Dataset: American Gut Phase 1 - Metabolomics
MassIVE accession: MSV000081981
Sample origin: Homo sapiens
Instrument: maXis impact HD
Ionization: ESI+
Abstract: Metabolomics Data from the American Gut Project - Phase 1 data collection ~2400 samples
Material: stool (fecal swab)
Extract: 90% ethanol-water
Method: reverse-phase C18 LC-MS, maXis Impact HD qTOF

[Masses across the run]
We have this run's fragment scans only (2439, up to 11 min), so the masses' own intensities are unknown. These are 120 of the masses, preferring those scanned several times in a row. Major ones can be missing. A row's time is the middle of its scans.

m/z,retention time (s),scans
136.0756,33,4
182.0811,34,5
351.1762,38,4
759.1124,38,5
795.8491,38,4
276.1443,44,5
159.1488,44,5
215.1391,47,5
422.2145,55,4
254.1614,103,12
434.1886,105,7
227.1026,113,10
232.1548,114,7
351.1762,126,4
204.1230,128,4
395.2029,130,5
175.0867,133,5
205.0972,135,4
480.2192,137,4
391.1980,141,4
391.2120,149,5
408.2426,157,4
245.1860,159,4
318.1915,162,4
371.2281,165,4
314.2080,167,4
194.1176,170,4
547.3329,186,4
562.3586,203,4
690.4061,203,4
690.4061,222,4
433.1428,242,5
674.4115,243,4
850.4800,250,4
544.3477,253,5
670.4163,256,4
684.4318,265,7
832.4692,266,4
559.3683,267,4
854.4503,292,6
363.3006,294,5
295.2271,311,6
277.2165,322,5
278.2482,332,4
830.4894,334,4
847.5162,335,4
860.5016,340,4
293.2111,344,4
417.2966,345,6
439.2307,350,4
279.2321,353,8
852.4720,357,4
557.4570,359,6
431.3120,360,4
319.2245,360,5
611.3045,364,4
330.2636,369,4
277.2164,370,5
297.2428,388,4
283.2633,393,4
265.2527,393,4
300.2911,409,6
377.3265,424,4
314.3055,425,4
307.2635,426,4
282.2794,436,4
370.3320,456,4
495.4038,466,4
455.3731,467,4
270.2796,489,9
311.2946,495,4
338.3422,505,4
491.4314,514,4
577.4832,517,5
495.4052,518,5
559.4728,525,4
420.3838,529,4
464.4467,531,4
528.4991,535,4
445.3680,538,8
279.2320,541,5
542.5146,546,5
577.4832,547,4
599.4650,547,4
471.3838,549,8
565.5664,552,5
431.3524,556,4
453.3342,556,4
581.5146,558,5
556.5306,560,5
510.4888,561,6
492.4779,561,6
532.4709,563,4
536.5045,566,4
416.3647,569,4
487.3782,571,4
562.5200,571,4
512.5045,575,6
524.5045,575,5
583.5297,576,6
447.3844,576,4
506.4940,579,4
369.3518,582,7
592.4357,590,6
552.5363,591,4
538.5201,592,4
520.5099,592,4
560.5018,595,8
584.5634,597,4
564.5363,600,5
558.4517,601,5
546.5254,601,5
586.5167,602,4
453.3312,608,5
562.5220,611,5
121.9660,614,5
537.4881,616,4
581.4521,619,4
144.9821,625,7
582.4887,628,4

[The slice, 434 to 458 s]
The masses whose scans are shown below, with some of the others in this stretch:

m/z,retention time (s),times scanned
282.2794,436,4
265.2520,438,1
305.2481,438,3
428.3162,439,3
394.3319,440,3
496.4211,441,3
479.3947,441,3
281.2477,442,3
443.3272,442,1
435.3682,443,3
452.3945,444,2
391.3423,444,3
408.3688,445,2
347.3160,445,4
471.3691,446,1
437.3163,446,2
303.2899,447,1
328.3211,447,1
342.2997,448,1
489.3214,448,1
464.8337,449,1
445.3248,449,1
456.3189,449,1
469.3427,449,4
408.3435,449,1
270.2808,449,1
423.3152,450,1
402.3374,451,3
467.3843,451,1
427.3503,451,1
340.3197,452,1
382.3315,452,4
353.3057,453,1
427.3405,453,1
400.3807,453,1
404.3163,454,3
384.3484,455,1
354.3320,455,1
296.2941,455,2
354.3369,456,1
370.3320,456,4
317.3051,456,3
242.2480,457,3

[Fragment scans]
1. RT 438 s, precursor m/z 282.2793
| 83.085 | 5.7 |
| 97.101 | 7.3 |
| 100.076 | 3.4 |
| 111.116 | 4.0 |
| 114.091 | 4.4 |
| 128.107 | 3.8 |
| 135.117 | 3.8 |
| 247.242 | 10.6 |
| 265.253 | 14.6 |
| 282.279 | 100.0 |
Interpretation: Composition C18H36NO+; not identified further. Likely class: Fatty Acyls.
Peaks: 83.085 C6H11+; 97.101 C7H13+; 100.076 C5H10NO+; 111.116 C8H15+; 114.091 C6H12NO+; 128.107 C7H14NO+; 135.117 C10H15+; 247.242 C18H31+ (H2O + NH3 lost); 282.279 C18H36NO+ (precursor)

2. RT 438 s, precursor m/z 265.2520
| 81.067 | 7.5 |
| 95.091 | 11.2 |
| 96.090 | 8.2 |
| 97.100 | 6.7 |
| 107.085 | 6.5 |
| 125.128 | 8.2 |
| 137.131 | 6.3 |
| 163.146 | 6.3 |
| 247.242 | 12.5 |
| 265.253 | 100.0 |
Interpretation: Composition C18H33O+; not identified further.

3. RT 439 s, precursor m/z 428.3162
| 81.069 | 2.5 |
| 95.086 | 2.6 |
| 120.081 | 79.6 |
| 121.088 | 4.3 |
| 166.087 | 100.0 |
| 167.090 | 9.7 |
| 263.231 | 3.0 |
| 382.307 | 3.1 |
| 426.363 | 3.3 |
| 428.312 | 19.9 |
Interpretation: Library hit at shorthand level: FA 18:2 amide of phenylalanine | C27H41NO3 | [M+H]+.
Peaks: 81.069 C6H9+; 95.086 C7H11+; 120.081 C8H10N+; 166.087 C9H12NO2+; 428.312 C27H42NO3+ (precursor)

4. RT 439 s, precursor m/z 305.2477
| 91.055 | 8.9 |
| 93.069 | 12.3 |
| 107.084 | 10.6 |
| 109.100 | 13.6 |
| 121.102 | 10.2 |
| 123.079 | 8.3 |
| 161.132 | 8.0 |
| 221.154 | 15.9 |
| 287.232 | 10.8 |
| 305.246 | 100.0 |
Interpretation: Tentatively the lipid FA 20:4 (C20H32O2, [M+H]+).

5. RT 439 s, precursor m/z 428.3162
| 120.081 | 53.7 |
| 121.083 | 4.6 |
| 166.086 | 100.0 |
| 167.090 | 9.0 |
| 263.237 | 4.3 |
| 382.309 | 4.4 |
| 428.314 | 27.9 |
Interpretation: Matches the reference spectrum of FA 18:2 amide of phenylalanine: C27H41NO3, ion [M+H]+. The chain is known only by its carbons and double bonds.
Peaks: 120.081 C8H10N+; 166.086 C9H12NO2+; 263.237 C18H31O+; 382.309 C26H40NO+ (CH2O2 lost); 428.314 C27H42NO3+ (precursor)

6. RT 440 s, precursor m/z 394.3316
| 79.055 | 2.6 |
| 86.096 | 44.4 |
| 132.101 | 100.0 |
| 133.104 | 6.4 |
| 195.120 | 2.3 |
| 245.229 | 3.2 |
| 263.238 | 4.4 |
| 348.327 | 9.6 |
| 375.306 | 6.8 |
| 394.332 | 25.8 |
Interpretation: Likely formula C24H43NO3 ([M+H]+, ion C24H44NO3+). A better scan would help confirm this.
Peaks: 86.096 C5H12N+; 132.101 C6H14NO2+; 394.332 C24H44NO3+ (precursor)

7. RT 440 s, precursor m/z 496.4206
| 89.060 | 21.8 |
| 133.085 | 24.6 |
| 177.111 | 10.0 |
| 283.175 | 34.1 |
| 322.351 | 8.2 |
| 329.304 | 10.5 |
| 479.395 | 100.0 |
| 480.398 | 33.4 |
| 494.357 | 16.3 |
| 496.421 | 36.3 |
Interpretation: Likely formula C26H54O7 ([M+NH4]+, ion C26H58NO7+). A better scan would help confirm this.
Chance of each structure for C26H54O7 [M+NH4]+: 3,6,9,12,15,18-Hexaoxadotriacontan-1-ol, CCCCCCCCCCCCCCOCCOCCOCCOCCOCCOCCO: 29%; not listed: 71%
Peaks: 283.175 C12H27O7+; 479.395 C26H55O7+ (NH3 lost); 496.421 C26H58NO7+ (precursor)

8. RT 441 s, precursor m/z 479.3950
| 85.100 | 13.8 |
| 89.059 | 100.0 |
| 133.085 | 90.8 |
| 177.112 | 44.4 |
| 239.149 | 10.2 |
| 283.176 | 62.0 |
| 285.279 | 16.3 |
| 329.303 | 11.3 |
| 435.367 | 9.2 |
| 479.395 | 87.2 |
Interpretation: Comes out with scan 7, and together they fit one molecule, C26H54O7, as [M+NH4]+ there and [M+H]+ here. So this ion is probably C26H55O7+.
Chance of each structure for C26H54O7 [M+H]+: 3,6,9,12,15,18-Hexaoxadotriacontan-1-ol, CCCCCCCCCCCCCCOCCOCCOCCOCCOCCOCCO: 47%; not listed: 53%
Peaks: 85.100 C6H13+; 239.149 C10H23O6+; 285.279 C18H37O2+; 329.303 C20H41O3+; 435.367 C24H51O6+ (C2H4O lost); 479.395 C26H55O7+ (precursor)

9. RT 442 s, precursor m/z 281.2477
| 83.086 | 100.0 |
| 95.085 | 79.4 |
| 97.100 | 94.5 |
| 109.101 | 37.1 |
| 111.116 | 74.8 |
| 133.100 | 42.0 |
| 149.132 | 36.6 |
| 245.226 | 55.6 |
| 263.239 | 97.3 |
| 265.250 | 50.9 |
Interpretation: Composition C18H33O2+; not identified further.
Peaks: 83.086 C6H11+; 95.085 C7H11+; 97.100 C7H13+; 109.101 C8H13+; 111.116 C8H15+; 133.100 C10H13+; 149.132 C11H17+; 245.226 C18H29+ (2 H2O lost)

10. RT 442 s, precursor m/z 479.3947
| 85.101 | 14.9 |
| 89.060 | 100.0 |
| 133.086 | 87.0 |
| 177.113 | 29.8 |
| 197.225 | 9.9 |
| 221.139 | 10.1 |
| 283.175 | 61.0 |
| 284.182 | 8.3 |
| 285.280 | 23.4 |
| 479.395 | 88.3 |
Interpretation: Elutes with scan 7, and the two masses fit one molecule, C26H54O7, as [M+NH4]+ there and [M+H]+ here. So this ion is probably C26H55O7+.
Chance of each structure for C26H54O7 [M+H]+: 3,6,9,12,15,18-Hexaoxadotriacontan-1-ol, CCCCCCCCCCCCCCOCCOCCOCCOCCOCCOCCO: 47%; not listed: 53%
Peaks: 85.101 C6H13+; 283.175 C12H27O7+; 479.395 C26H55O7+ (precursor)

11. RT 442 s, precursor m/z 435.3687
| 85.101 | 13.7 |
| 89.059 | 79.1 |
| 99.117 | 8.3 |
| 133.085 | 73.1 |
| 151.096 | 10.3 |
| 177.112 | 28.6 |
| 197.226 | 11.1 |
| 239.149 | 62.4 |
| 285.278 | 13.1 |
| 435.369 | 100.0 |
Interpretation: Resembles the [M+H]+ spectrum of Laureth-5 (CCCCCCCCCCCCOCCOCCOCCOCCOCCO, m/z 407.3367); the precursor differs by +C2H4. So [M+H]+ of C24H50O6. Reads as C2H4 more (chain two carbons longer, or two methyls). Treat the relationship as a lead only.
Peaks: 85.101 C6H13+; 99.117 C7H15+; 151.096 C6H15O4+; 197.226 C14H29+; 239.149 C10H23O6+; 435.369 C24H51O6+ (precursor)

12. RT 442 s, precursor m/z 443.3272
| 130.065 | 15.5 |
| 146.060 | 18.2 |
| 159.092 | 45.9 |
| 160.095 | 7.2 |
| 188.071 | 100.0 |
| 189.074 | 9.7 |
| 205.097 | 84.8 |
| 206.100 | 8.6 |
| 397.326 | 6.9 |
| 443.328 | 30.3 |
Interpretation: C16:0 N-Acyl Tryptophan, C27H42N2O3, [M+H]+, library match (level 2). SMILES CCCCCCCCCCCCCCCC(=O)NC(Cc1c[nH]c2ccccc12)C(=O)O Chain isomers are possible.
Peaks: 130.065 C9H8N+; 146.060 C9H8NO+; 159.092 C10H11N2+; 188.071 C11H10NO2+; 205.097 C11H13N2O2+; 443.328 C27H43N2O3+ (precursor)

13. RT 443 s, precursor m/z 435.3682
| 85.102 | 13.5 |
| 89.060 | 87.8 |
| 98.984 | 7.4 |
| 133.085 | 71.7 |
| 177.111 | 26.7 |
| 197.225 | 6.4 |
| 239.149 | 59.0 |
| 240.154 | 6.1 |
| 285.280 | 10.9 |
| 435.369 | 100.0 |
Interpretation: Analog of Laureth-5 (CCCCCCCCCCCCOCCOCCOCCOCCOCCO); mass difference +28.0313, +C2H4. Formula C24H50O6, [M+H]+. Likely change: C2H4 more (chain two carbons longer, or two methyls). Treat the relationship as a lead only.
Peaks: 85.102 C6H13+; 197.225 C14H29+; 239.149 C10H23O6+; 435.369 C24H51O6+ (precursor)

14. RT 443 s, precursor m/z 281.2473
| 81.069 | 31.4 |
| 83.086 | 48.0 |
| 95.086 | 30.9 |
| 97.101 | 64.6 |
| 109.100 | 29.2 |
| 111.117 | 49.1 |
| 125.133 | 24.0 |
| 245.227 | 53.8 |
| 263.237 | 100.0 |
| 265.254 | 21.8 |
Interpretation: Likely formula C18H32O2 ([M+H]+, ion C18H33O2+).
Peaks: 81.069 C6H9+; 83.086 C6H11+; 95.086 C7H11+; 97.101 C7H13+; 111.117 C8H15+; 125.133 C9H17+; 263.237 C18H31O+ (H2O lost)

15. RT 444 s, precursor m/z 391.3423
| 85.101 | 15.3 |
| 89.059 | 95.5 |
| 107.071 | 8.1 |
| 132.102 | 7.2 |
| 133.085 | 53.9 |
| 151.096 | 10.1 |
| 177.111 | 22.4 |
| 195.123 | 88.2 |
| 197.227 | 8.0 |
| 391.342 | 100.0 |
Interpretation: Likely formula C22H46O5 ([M+H]+, ion C22H47O5+).
Chance of each structure for C22H46O5 [M+H]+: 2-[2-[2-(2-tetradecoxyethoxy)ethoxy]ethoxy]ethanol, CCCCCCCCCCCCCCOCCOCCOCCOCCO: 48%; not listed: 52%
Peaks: 85.101 C6H13+; 151.096 C6H15O4+; 195.123 C8H19O5+

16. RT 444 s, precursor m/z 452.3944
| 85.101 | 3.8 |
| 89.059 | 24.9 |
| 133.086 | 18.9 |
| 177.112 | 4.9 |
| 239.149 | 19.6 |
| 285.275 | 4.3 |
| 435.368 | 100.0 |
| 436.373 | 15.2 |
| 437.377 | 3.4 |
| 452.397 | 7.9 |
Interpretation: Appears at about the same time as scan 11, and together they fit one molecule, C24H50O6, as [M+H]+ there and [M+NH4]+ here. Tentatively CCCCCCCCCCCCCCOCCOCCOCCOCCOCCO or a related isomer (C24H50O6, [M+NH4]+).
Peaks: 239.149 C10H23O6+; 435.368 C24H51O6+ (NH3 lost); 452.397 C24H54NO6+ (precursor)

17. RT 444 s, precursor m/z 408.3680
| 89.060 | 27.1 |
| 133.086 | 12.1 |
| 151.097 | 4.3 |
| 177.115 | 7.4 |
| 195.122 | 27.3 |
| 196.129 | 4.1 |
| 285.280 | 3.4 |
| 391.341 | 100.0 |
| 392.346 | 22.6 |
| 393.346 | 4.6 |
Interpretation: Comes out with scan 15, and together they fit one molecule, C22H46O5, as [M+H]+ there and [M+NH4]+ here. Tentatively 2-[2-[2-(2-tetradecoxyethoxy)ethoxy]ethoxy]ethanol, CCCCCCCCCCCCCCOCCOCCOCCOCCO or a related isomer (C22H46O5, [M+NH4]+).
Peaks: 151.097 C6H15O4+; 195.122 C8H19O5+; 391.341 C22H47O5+ (NH3 lost)

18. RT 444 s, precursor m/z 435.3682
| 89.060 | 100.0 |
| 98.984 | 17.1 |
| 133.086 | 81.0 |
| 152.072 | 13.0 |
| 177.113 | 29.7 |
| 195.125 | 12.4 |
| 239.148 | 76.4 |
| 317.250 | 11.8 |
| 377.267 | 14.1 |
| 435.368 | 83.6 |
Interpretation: Appears at about the same time as scan 16, and the two masses fit one molecule, C24H50O6, as [M+NH4]+ there and [M+H]+ here. So this ion is probably C24H51O6+.
Chance of each structure for C24H50O6 [M+H]+: CCCCCCCCCCCCCCOCCOCCOCCOCCOCCO: 42%; not listed: 58%
Peaks: 239.148 C10H23O6+; 435.368 C24H51O6+ (precursor)

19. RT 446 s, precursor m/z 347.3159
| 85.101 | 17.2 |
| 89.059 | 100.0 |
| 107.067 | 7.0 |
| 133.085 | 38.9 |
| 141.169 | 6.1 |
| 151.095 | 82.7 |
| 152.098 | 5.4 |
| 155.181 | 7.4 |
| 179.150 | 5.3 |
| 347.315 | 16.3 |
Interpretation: Tentatively 2-[2-(2-tetradecoxyethoxy)ethoxy]ethanol, CCCCCCCCCCCCCCOCCOCCOCCO or a related isomer (C20H42O4, [M+H]+). Likely class: Organooxygen compounds.
Peaks: 85.101 C6H13+; 151.095 C6H15O4+; 347.315 C20H43O4+ (precursor)

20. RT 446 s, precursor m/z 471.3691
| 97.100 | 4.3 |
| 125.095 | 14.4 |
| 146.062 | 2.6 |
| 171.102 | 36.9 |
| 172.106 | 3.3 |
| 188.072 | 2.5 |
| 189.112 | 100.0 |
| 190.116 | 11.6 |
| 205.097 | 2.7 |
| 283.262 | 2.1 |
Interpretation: Small ions: 171.102 C9H15O3+. Formula candidates: C27H51O6+ 0.27.

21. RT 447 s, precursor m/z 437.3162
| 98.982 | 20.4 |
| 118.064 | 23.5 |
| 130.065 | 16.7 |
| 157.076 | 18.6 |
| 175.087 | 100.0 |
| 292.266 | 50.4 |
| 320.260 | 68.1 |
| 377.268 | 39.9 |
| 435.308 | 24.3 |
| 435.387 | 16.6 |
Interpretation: Tentative composition C28H41N2O2+. A better scan would help confirm this.

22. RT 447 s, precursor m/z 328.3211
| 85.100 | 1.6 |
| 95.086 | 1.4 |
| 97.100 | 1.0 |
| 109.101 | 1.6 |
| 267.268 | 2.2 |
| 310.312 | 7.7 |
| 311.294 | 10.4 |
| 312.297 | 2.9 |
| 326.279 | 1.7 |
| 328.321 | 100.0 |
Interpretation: Composition C20H42NO2+; not identified further. A better scan would help confirm this.
Peaks: 95.086 C7H11+; 109.101 C8H13+; 267.268 C18H35O+ (C2H7NO lost); 311.294 C20H39O2+ (NH3 lost); 328.321 C20H42NO2+ (precursor)

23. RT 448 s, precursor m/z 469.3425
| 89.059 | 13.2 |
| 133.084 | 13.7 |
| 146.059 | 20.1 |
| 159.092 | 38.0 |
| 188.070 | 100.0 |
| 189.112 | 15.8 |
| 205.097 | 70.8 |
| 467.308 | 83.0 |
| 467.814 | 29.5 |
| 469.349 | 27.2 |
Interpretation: Tentatively the lipid FA 18:1 amide of tryptophan (C29H44N2O3, [M+H]+).
Peaks: 146.059 C9H8NO+; 159.092 C10H11N2+; 188.070 C11H10NO2+; 205.097 C11H13N2O2+

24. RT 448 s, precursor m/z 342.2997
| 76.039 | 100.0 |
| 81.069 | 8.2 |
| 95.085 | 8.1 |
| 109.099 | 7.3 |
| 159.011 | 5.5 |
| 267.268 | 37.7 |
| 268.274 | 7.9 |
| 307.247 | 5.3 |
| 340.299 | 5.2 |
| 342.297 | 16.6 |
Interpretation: Tentatively N-octadecanoyl-glycine, CCCCCCCCCCCCCCCCCC(=O)NCC(=O)O or a related isomer (C20H39NO3, [M+H]+). A better scan would help confirm this.
Chance of each structure for C20H39NO3 [M+H]+: N-octadecanoyl-glycine, CCCCCCCCCCCCCCCCCC(=O)NCC(=O)O: 27%; not listed: 73%
Peaks: 76.039 C2H6NO2+; 81.069 C6H9+; 95.085 C7H11+; 267.268 C18H35O+ (C2H5NO2 lost); 342.297 C20H40NO3+ (precursor)

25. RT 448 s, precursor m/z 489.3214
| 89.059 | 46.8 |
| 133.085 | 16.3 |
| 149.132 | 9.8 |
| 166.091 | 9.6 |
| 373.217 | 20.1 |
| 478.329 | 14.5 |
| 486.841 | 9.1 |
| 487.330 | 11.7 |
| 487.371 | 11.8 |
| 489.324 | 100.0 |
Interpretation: Small ions: 149.132 C11H17+, 89.059 C4H9O2+.

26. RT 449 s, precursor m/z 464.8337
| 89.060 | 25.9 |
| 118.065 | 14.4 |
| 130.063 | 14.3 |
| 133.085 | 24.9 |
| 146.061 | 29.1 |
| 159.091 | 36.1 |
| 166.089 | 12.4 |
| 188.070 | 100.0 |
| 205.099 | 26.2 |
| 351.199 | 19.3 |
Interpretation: Small ions: 159.091 C10H11N2+, 118.065 C8H8N+, 89.060 C4H9O2+.

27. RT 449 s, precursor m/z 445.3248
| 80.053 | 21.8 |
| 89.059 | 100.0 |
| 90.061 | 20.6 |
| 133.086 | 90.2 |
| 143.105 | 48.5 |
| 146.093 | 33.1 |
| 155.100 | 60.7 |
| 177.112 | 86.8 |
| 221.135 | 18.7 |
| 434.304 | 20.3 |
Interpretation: Small ions: 133.086 C6H13O3+.

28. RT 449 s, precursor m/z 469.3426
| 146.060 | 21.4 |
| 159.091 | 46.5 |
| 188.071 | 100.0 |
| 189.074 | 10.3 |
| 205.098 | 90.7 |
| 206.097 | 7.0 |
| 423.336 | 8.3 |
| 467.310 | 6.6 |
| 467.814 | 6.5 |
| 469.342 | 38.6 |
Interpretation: Likely formula C29H44N2O3 ([M+H]+, ion C29H45N2O3+).
Peaks: 146.060 C9H8NO+; 159.091 C10H11N2+; 188.071 C11H10NO2+; 205.098 C11H13N2O2+; 206.097 C15H12N+; 423.336 C28H43N2O+ (CH2O2 lost); 469.342 C29H45N2O3+ (precursor)

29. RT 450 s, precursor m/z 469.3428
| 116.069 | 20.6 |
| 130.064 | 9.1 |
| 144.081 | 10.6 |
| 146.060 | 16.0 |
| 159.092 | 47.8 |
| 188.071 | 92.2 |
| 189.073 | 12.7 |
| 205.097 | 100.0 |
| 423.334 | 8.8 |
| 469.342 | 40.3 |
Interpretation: Likely formula C29H44N2O3 ([M+H]+, ion C29H45N2O3+).
Peaks: 116.069 C5H10NO2+; 144.081 C10H10N+; 146.060 C9H8NO+; 159.092 C10H11N2+; 188.071 C11H10NO2+; 205.097 C11H13N2O2+; 423.334 C28H43N2O+ (CH2O2 lost); 469.342 C29H45N2O3+ (precursor)

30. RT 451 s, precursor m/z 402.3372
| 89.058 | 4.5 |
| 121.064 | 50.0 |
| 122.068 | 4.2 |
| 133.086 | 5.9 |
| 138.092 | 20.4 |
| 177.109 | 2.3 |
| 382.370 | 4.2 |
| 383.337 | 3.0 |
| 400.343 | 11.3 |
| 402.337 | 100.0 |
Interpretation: Likely formula C26H43NO2 ([M+H]+, ion C26H44NO2+). A better scan would help confirm this.
Peaks: 121.064 C8H9O+; 138.092 C8H12NO+; 402.337 C26H44NO2+ (precursor)

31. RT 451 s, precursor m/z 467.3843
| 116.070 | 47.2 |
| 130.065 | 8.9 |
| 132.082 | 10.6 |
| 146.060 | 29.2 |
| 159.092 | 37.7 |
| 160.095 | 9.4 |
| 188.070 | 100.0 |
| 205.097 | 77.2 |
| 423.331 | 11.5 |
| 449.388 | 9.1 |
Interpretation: Small ions: 130.065 C9H8N+, 116.070 C5H10NO2+.

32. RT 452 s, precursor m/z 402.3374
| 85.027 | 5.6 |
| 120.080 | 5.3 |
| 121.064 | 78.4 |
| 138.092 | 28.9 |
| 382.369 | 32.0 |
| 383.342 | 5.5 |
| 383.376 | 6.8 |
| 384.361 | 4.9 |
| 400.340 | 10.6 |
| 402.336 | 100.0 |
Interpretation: Likely formula C26H43NO2 ([M+H]+, ion C26H44NO2+).
Peaks: 85.027 C4H5O2+; 120.080 C8H10N+; 121.064 C8H9O+; 138.092 C8H12NO+; 402.336 C26H44NO2+ (precursor)

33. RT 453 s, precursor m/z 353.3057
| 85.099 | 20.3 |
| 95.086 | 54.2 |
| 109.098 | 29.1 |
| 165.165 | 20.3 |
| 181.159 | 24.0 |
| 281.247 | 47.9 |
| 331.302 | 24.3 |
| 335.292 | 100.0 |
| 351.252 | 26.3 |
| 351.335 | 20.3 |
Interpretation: Composition C22H41O3+; not identified further.

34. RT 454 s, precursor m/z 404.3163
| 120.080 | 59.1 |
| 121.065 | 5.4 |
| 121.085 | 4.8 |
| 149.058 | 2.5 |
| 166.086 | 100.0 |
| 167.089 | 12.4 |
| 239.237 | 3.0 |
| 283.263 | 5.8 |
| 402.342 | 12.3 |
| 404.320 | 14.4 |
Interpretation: Neutral formula C25H41NO3 ([M+H]+); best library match Phe-C16:0, SMILES CCCCCCCCCCCCCCCC(=O)NC(Cc1ccccc1)C(=O)O. The spectrum does not separate it from FA 16:0 amide of phenylalanine.
Peaks: 120.080 C8H10N+; 166.086 C9H12NO2+; 239.237 C16H31O+; 283.263 C18H35O2+

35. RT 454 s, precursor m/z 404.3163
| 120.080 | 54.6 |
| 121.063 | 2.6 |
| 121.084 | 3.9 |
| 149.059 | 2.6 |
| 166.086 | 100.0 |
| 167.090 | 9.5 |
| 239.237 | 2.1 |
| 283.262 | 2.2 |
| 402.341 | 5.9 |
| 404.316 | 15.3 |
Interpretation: Neutral formula C25H41NO3 ([M+H]+); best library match Phe-C16:0, SMILES CCCCCCCCCCCCCCCC(=O)NC(Cc1ccccc1)C(=O)O. The isomer FA 16:0 amide of phenylalanine fits about as well.
Peaks: 120.080 C8H10N+; 149.059 C9H9O2+; 166.086 C9H12NO2+; 239.237 C16H31O+; 283.262 C18H35O2+; 404.316 C25H42NO3+ (precursor)

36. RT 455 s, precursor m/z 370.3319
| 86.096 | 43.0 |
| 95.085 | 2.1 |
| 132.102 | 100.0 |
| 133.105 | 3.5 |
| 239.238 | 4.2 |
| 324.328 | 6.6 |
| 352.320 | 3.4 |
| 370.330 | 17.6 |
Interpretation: Likely formula C22H43NO3 ([M+H]+, ion C22H44NO3+). Likely class: Carboxylic acids and derivatives.
Peaks: 86.096 C5H12N+; 132.102 C6H14NO2+

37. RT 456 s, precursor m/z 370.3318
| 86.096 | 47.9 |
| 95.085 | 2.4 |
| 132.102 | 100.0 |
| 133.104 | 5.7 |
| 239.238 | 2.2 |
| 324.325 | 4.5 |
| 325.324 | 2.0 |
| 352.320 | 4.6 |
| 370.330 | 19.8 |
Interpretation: [M+H]+, C22H43NO3, C(CCCCCC)CCCCCCCCC(=O)NC(CC(C)C)C(=O)O, Leu-C16:0 [level 2] Chain, branch and double-bond positions are not determined.
Peaks: 86.096 C5H12N+; 95.085 C7H11+; 132.102 C6H14NO2+; 324.325 C21H42NO+ (CH2O2 lost); 352.320 C22H42NO2+ (H2O lost); 370.330 C22H44NO3+ (precursor)

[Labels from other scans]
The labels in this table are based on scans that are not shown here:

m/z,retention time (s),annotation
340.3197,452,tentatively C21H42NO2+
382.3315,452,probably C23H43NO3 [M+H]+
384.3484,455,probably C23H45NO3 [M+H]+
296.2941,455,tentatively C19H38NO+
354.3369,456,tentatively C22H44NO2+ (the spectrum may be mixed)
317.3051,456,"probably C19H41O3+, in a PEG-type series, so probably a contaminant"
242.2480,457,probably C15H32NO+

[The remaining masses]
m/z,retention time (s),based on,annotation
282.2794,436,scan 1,C18H36NO+
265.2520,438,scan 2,probably C18H33O+
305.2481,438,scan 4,"tentatively FA 20:4, C20H32O2 [M+H]+"
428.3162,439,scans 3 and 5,"putatively FA 18:2 amide of phenylalanine, C27H41NO3 [M+H]+"
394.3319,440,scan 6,probably C24H43NO3 [M+H]+
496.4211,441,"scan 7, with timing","probably [M+NH4]+ of the molecule that gives 479.3947 (C26H54O7), in a PEG-type series, so probably a contaminant"
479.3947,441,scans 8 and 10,"probably C26H54O7 [M+H]+, in a PEG-type series, so probably a contaminant"
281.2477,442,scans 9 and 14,probably C18H32O2 [M+H]+
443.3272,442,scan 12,"putatively C16:0 N-Acyl Tryptophan or an isomer, C27H42N2O3 [M+H]+"
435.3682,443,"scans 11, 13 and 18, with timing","probably [M+H]+ of the molecule that gives 452.3945 (tentatively CCCCCCCCCCCCCCOCCOCCOCCOCCOCCO or an isomer), usually a lab contaminant"
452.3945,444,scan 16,"tentatively CCCCCCCCCCCCCCOCCOCCOCCOCCOCCO or an isomer, C24H50O6 [M+NH4]+, usually a lab contaminant"
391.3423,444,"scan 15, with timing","probably [M+H]+ of the molecule that gives 408.3688 (C22H46O5), usually a lab contaminant"
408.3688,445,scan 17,"tentatively 2-[2-[2-(2-tetradecoxyethoxy)ethoxy]ethoxy]ethanol or an isomer, C22H46O5 [M+NH4]+, usually a lab contaminant"
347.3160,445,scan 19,"tentatively 2-[2-(2-tetradecoxyethoxy)ethoxy]ethanol or an isomer, C20H42O4 [M+H]+, usually a lab contaminant"
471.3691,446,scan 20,unknown
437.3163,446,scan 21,tentatively C28H41N2O2+
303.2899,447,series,"likely an ethoxylated polymer, in a series with steps of C2H4O"
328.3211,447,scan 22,probably C20H42NO2+
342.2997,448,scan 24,"tentatively N-octadecanoyl-glycine or an isomer, C20H39NO3 [M+H]+"
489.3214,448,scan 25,unknown
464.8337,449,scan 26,unknown
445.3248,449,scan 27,unknown
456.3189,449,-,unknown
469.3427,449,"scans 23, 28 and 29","tentatively FA 18:1 amide of tryptophan, C29H44N2O3 [M+H]+"
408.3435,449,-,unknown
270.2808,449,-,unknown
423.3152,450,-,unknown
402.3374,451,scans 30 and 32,probably C26H43NO2 [M+H]+
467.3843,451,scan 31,unknown
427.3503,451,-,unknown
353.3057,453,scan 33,probably C22H41O3+
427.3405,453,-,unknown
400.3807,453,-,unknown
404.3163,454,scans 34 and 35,"putatively Phe-C16:0 or an isomer, C25H41NO3 [M+H]+"
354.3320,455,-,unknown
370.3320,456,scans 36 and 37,"putatively Leu-C16:0 or an isomer, C22H43NO3 [M+H]+"

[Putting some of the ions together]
- At 441 s, 2 masses probably come from one molecule, C26H54O7, in a PEG-type series, so probably a contaminant: 479.3947 [M+H]+ and 496.4211 [M+NH4]+.
- At 444 s, 2 masses probably come from one molecule, tentatively CCCCCCCCCCCCCCOCCOCCOCCOCCOCCO or an isomer (C24H50O6), usually a lab contaminant: 452.3945 [M+NH4]+ and 435.3682 [M+H]+.
- At 445 s, 2 masses probably come from one molecule, tentatively 2-[2-[2-(2-tetradecoxyethoxy)ethoxy]ethoxy]ethanol or an isomer (C22H46O5), usually a lab contaminant: 408.3688 [M+NH4]+ and 391.3423 [M+H]+.